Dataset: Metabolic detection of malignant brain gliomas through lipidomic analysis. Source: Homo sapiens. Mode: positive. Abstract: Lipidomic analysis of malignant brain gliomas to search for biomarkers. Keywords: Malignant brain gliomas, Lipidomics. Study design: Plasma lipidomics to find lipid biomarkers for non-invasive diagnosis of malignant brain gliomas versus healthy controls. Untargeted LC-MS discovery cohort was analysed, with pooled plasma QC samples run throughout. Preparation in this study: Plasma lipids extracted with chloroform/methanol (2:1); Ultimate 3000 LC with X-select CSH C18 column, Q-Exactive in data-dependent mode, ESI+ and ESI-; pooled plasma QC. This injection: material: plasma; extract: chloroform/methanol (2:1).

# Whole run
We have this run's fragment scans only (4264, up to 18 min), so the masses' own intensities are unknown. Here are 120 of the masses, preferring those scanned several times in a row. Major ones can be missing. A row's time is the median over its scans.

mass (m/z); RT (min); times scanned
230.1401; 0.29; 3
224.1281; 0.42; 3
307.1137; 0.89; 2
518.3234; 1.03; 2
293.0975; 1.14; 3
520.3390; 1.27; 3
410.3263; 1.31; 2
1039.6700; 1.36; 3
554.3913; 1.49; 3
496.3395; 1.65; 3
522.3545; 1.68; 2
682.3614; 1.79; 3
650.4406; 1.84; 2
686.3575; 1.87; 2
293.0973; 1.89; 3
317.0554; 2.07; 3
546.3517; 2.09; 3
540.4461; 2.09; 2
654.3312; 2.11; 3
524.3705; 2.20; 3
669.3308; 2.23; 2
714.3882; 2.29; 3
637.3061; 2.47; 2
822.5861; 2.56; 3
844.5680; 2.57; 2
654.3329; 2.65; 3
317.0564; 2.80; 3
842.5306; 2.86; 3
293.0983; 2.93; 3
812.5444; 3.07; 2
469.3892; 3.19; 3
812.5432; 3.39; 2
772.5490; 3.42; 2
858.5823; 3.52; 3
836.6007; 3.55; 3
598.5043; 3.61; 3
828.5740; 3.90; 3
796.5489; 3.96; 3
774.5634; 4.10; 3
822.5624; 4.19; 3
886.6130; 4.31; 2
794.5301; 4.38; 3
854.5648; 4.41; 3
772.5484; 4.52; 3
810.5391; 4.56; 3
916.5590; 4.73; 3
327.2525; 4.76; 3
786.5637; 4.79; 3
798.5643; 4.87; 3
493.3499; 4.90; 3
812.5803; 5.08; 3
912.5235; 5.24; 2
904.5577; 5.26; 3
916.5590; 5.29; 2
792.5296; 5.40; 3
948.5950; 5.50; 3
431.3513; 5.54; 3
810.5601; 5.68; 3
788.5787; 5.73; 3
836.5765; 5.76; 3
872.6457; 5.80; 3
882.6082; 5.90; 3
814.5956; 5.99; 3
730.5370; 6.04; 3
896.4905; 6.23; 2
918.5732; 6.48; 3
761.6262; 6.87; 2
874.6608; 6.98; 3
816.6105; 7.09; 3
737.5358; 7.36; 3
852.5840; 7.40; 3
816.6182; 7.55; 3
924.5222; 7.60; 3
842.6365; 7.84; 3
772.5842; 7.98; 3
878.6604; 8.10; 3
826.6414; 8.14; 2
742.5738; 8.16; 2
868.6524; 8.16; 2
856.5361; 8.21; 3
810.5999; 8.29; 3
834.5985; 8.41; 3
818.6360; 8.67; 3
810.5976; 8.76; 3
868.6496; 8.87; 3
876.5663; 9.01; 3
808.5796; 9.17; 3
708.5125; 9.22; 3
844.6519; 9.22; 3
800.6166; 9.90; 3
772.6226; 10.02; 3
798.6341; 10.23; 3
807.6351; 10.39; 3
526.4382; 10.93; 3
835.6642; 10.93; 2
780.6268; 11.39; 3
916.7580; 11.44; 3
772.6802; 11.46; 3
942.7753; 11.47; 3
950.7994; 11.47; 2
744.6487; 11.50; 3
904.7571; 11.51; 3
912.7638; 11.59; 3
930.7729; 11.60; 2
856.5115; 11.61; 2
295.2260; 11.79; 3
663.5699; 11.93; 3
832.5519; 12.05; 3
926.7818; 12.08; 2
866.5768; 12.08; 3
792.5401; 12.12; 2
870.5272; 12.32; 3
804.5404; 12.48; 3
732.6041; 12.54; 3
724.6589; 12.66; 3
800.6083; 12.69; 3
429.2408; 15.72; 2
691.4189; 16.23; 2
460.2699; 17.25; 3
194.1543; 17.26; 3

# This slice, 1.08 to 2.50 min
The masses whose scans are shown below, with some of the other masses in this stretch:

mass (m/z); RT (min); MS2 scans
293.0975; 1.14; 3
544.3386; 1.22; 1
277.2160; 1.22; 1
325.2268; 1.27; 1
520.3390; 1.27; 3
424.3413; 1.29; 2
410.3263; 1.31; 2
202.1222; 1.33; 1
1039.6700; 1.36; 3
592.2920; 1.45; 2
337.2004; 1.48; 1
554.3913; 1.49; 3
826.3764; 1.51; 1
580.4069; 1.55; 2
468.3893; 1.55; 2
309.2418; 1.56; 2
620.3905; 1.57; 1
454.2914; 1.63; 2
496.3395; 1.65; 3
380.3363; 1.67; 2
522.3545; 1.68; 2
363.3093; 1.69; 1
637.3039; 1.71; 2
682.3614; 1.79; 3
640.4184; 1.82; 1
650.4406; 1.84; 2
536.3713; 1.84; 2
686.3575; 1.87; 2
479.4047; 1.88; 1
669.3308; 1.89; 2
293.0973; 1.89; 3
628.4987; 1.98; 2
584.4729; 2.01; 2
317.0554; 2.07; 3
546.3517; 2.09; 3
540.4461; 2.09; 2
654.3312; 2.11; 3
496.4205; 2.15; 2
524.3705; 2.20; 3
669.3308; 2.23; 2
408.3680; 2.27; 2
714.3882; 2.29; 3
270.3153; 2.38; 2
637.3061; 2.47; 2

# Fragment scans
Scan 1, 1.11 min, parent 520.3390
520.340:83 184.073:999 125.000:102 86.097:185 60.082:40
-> lysophosphatidylcholine; LPC 18:2; C26H50NO7P; [M+H]+.
Fragment ions:
- 60.082: C3H10N+
- 86.097: C5H12N+
- 125.000: C2H6O4P+
- 520.340: C26H51NO7P+ (precursor)

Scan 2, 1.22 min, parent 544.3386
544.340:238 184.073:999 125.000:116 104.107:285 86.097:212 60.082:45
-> LPC 20:4, C28H50NO7P, [M+H]+; lysophosphatidylcholine by its class-specific fragments. Double-bond position and branching are not determined.
Fragment ions:
- 60.082: C3H10N+
- 86.097: C5H12N+
- 104.107: C5H14NO+
- 125.000: C2H6O4P+
- 544.340: C28H51NO7P+ (precursor)

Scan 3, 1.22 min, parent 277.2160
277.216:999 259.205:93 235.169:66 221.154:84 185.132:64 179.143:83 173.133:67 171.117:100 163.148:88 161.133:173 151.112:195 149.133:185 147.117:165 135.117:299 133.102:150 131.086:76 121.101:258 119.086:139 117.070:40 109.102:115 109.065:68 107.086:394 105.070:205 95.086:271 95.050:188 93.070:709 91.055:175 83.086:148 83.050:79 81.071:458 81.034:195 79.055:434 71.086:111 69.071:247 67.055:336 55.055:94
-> The ion is C18H29O2+.
Fragment ions:
- 55.055: C4H7+
- 67.055: C5H7+
- 69.071: C5H9+
- 71.086: C5H11+
- 79.055: C6H7+
- 81.034: C5H5O+
- 81.071: C6H9+
- 83.050: C5H7O+
- 83.086: C6H11+
- 91.055: C7H7+
- 93.070: C7H9+
- 95.050: C6H7O+
- 95.086: C7H11+
- 105.070: C8H9+
- 107.086: C8H11+
- 109.065: C7H9O+
- 109.102: C8H13+
- 117.070: C9H9+
- 119.086: C9H11+
- 121.101: C9H13+
- 131.086: C10H11+
- 133.102: C10H13+
- 135.117: C10H15+
- 147.117: C11H15+
- 149.133: C11H17+
- 151.112: C10H15O+
- 161.133: C12H17+
- 163.148: C12H19+
- 173.133: C13H17+
- 179.143: C12H19O+ (C6H10O lost)
- 221.154: C14H21O2+ (C4H8 lost)
- 235.169: C15H23O2+ (C3H6 lost)
- 259.205: C18H27O+ (H2O lost)
- 277.216: C18H29O2+ (precursor)

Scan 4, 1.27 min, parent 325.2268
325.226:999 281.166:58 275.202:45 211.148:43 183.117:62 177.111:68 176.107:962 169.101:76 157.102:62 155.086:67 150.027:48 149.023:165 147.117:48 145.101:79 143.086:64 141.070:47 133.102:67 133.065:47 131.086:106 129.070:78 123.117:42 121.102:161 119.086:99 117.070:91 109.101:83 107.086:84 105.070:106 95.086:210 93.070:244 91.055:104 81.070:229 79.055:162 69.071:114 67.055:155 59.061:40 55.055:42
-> Small ions: 157.102 C12H13+, 155.086 C12H11+, 147.117 C11H15+, 143.086 C11H11+, 133.102 C10H13+, 131.086 C10H11+, 129.070 C10H9+, 121.102 C9H13+, 119.086 C9H11+, 117.070 C9H9+, 109.101 C8H13+, 107.086 C8H11+, 105.070 C8H9+, 95.086 C7H11+, 93.070 C7H9+, 91.055 C7H7+, 81.070 C6H9+, 79.055 C6H7+, 69.071 C5H9+, 67.055 C5H7+. Candidate ion formulas, none certain: C21H29N2O+ 0.45. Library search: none.

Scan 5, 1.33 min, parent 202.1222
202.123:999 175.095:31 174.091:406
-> Likely formula C13H15NO ([M+H]+, ion C13H16NO+). Likely class: Quinolines and derivatives.
Chance of each structure for C13H15NO [M+H]+:
- 0.42 6-ethoxy-2,4-dimethylquinoline, CCOc1ccc2nc(C)cc(C)c2c1
- 0.03 6-ethoxy-2,3-dimethylquinoline, CCOc1ccc2nc(C)c(C)cc2c1
- 0.55 something else
Fragment ions:
- 174.091: C11H12NO+ (C2H4 lost)
- 202.123: C13H16NO+ (precursor)

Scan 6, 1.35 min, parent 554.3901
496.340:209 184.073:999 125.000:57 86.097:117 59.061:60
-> Likely formula C26H53N2O7P ([M+NH4]+, ion C26H57N3O7P+).
Fragment ions:
- 59.061: C2H7N2+
- 86.097: C5H12N+
- 125.000: C2H6O4P+
- 496.340: C24H51NO7P+ (C2H6N2 lost)

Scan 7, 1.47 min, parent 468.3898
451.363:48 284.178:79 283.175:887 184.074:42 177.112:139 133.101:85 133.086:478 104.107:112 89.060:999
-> Likely formula C24H50O7 ([M+NH4]+, ion C24H54NO7+). Likely class: Organooxygen compounds.
Chance of each structure for C24H50O7 [M+NH4]+:
- 0.18 Hexaethylene glycol monododecyl ether, CCCCCCCCCCCCOCCOCCOCCOCCOCCOCCO
- 0.05 CCCCCCCCCCC(C)OCCOCCOCCOCCOCCOCCO (in silico)
- 0.04 CC(C)CC(C)CC(CC(C)C)OCCOCCOCCOCCOCCOCCO
- 0.73 something else
Fragment ions:
- 133.101: C10H13+
- 283.175: C12H27O7+
- 451.363: C24H51O7+ (NH3 lost)

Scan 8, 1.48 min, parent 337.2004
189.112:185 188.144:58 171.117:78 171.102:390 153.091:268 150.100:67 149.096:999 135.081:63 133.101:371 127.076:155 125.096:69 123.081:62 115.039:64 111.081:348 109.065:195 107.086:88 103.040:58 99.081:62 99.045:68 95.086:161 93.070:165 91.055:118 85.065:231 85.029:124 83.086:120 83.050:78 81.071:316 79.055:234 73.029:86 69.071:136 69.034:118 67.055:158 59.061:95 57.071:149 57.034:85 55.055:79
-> Likely formula C19H28O5 ([M+H]+, ion C19H29O5+).
Fragment ions:
- 55.055: C4H7+
- 57.034: C3H5O+
- 57.071: C4H9+
- 67.055: C5H7+
- 69.034: C4H5O+
- 69.071: C5H9+
- 73.029: C3H5O2+
- 79.055: C6H7+
- 81.071: C6H9+
- 83.050: C5H7O+
- 83.086: C6H11+
- 85.029: C4H5O2+
- 85.065: C5H9O+
- 91.055: C7H7+
- 93.070: C7H9+
- 95.086: C7H11+
- 99.045: C5H7O2+
- 99.081: C6H11O+
- 103.040: C4H7O3+
- 107.086: C8H11+
- 109.065: C7H9O+
- 111.081: C7H11O+
- 115.039: C5H7O3+
- 123.081: C8H11O+
- 125.096: C8H13O+
- 127.076: C7H11O2+
- 133.101: C10H13+
- 135.081: C9H11O+
- 149.096: C10H13O+
- 153.091: C9H13O2+
- 171.102: C9H15O3+
- 171.117: C13H15+
- 189.112: C9H17O4+

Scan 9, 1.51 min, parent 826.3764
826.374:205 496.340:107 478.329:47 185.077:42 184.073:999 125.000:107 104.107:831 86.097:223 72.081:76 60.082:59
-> Small ions: 104.107 C5H14NO+, 86.097 C5H12N+, 72.081 C4H10N+, 60.082 C3H10N+. Commonly read as 104.107 (choline), though other structures fit. No formula scored well. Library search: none.

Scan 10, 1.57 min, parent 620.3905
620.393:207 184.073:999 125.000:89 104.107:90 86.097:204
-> The ion is C31H59NO9P+. Likely class: Glycerophospholipids.
Fragment ions:
- 86.097: C5H12N+
- 104.107: C5H14NO+
- 125.000: C2H6O4P+
- 620.393: C31H59NO9P+ (precursor)

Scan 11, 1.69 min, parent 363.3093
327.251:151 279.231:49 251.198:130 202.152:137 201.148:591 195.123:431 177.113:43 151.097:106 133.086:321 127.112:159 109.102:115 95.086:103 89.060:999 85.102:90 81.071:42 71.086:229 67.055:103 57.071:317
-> The ion is C20H43O5+. Likely class: Organooxygen compounds.
Fragment ions:
- 57.071: C4H9+
- 67.055: C5H7+
- 71.086: C5H11+
- 81.071: C6H9+
- 85.102: C6H13+
- 95.086: C7H11+
- 109.102: C8H13+
- 127.112: C8H15O+
- 151.097: C6H15O4+
- 195.123: C8H19O5+
- 279.231: C18H31O2+

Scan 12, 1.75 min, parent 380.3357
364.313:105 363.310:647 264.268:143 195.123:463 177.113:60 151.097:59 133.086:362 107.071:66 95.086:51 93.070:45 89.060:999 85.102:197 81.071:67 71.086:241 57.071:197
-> [M+NH4]+ of C20H42O5; probably 3,6,9,12-Tetraoxatetracosan-1-ol, CCCCCCCCCCCCOCCOCCOCCOCCO or a near isomer. Likely class: Organooxygen compounds.
Fragment ions:
- 57.071: C4H9+
- 71.086: C5H11+
- 81.071: C6H9+
- 85.102: C6H13+
- 93.070: C7H9+
- 95.086: C7H11+
- 107.071: C4H11O3+
- 151.097: C6H15O4+
- 195.123: C8H19O5+
- 264.268: C18H34N+
- 363.310: C20H43O5+ (NH3 lost)

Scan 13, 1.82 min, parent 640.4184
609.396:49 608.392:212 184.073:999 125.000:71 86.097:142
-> Likely formula C31H62NO10P ([M+H]+, ion C31H63NO10P+). Likely class: Glycerophospholipids.
Chance of each structure for C31H62NO10P [M+H]+:
- 0.20 CCCCCCCCCCCCCCCC(=O)OCC(COP(=O)([O-])OCC[N+](C)(C)C)OC(=O)CCCC(OC)OC
- 0.04 COC(=O)CCCCCCCCCCCCCCCOCC(COP(=O)([O-])OCC[N+](C)(C)C)OCCCCC(=O)OC
- 0.76 something else
Fragment ions:
- 86.097: C5H12N+
- 125.000: C2H6O4P+
- 608.392: C30H59NO9P+ (CH4O lost)

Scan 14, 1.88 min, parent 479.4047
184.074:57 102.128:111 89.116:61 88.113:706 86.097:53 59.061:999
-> The ion is C25H55N2O6+. Another ion of the same compound would help confirm this.
Fragment ions:
- 59.061: C2H7N2+
- 86.097: C5H12N+
- 88.113: C5H14N+
- 102.128: C6H16N+

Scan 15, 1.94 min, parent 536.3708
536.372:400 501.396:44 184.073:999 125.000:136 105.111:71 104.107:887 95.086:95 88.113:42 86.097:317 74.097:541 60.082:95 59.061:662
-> Level 3: LPC 19:1 | C27H54NO7P | [M+H]+.
Fragment ions:
- 60.082: C3H10N+
- 74.097: C4H12N+
- 86.097: C5H12N+
- 88.113: C5H14N+
- 95.086: C7H11+
- 104.107: C5H14NO+
- 125.000: C2H6O4P+
- 536.372: C27H55NO7P+ (precursor)

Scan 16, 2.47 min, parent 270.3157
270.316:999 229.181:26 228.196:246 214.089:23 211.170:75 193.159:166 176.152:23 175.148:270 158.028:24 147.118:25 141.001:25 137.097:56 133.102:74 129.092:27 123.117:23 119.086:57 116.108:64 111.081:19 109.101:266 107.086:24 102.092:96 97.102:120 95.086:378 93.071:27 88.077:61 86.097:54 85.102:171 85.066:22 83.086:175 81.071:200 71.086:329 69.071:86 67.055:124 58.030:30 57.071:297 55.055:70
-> The ion is C18H40N+.

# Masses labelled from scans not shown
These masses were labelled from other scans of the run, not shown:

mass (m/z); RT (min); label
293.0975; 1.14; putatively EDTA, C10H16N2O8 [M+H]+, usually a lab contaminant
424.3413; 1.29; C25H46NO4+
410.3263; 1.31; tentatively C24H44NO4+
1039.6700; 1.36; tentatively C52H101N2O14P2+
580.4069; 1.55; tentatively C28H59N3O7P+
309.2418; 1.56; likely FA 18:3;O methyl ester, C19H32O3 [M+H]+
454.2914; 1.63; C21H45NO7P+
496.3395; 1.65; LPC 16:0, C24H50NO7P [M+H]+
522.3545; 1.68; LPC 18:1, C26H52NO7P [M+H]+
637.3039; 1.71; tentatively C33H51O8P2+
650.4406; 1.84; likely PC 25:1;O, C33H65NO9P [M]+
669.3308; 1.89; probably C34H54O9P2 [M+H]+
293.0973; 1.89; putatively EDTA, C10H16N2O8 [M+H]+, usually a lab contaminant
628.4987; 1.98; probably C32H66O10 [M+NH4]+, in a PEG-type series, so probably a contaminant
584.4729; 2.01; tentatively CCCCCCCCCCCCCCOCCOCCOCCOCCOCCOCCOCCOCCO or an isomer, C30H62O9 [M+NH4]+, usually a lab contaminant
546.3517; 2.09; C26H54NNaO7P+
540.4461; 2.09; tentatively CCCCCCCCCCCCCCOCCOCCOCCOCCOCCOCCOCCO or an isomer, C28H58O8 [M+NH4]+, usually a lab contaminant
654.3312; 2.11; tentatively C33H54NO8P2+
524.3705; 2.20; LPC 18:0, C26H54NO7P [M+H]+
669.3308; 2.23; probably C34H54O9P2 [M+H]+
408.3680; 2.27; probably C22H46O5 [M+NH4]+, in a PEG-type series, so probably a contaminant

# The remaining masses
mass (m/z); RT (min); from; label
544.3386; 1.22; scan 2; LPC 20:4, C28H50NO7P [M+H]+
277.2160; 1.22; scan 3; C18H29O2+
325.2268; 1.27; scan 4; unknown
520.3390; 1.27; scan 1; LPC 18:2, C26H50NO7P [M+H]+
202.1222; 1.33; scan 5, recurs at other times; probably C13H15NO [M+H]+ (perhaps background, or a peak's tail)
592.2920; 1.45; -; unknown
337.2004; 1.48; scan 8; probably C19H28O5 [M+H]+
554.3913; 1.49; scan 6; probably C26H53N2O7P [M+NH4]+
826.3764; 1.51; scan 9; unknown
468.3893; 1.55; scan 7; probably C24H50O7 [M+NH4]+
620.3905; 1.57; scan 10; C31H59NO9P+
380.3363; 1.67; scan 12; likely 3,6,9,12-Tetraoxatetracosan-1-ol or an isomer, C20H42O5 [M+NH4]+, usually a lab contaminant
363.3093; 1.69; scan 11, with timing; probably [M+H]+ of the molecule that gives 380.3363 (likely 3,6,9,12-Tetraoxatetracosan-1-ol or an isomer), usually a lab contaminant
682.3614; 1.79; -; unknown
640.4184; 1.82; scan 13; probably C31H62NO10P [M+H]+
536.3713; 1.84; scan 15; LPC 19:1, C27H54NO7P [M+H]+
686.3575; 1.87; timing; probably [M+NH4]+ of the molecule that gives 669.3308 (C34H54O9P2)
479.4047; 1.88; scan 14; probably C25H55N2O6+
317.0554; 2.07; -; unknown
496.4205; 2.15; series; likely a PEG-type polymer or detergent, in a series 44.026 Da apart in neutral mass
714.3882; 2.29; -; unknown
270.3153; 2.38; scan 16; probably C18H40N+
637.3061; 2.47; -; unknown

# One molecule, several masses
- At 1.67 min, 2 masses probably come from one molecule, likely 3,6,9,12-Tetraoxatetracosan-1-ol or an isomer (C20H42O5), usually a lab contaminant: 380.3363 [M+NH4]+ and 363.3093 [M+H]+.
- At 1.89 min, 2 masses probably come from one molecule, C34H54O9P2: 669.3308 [M+H]+ and 686.3575 [M+NH4]+.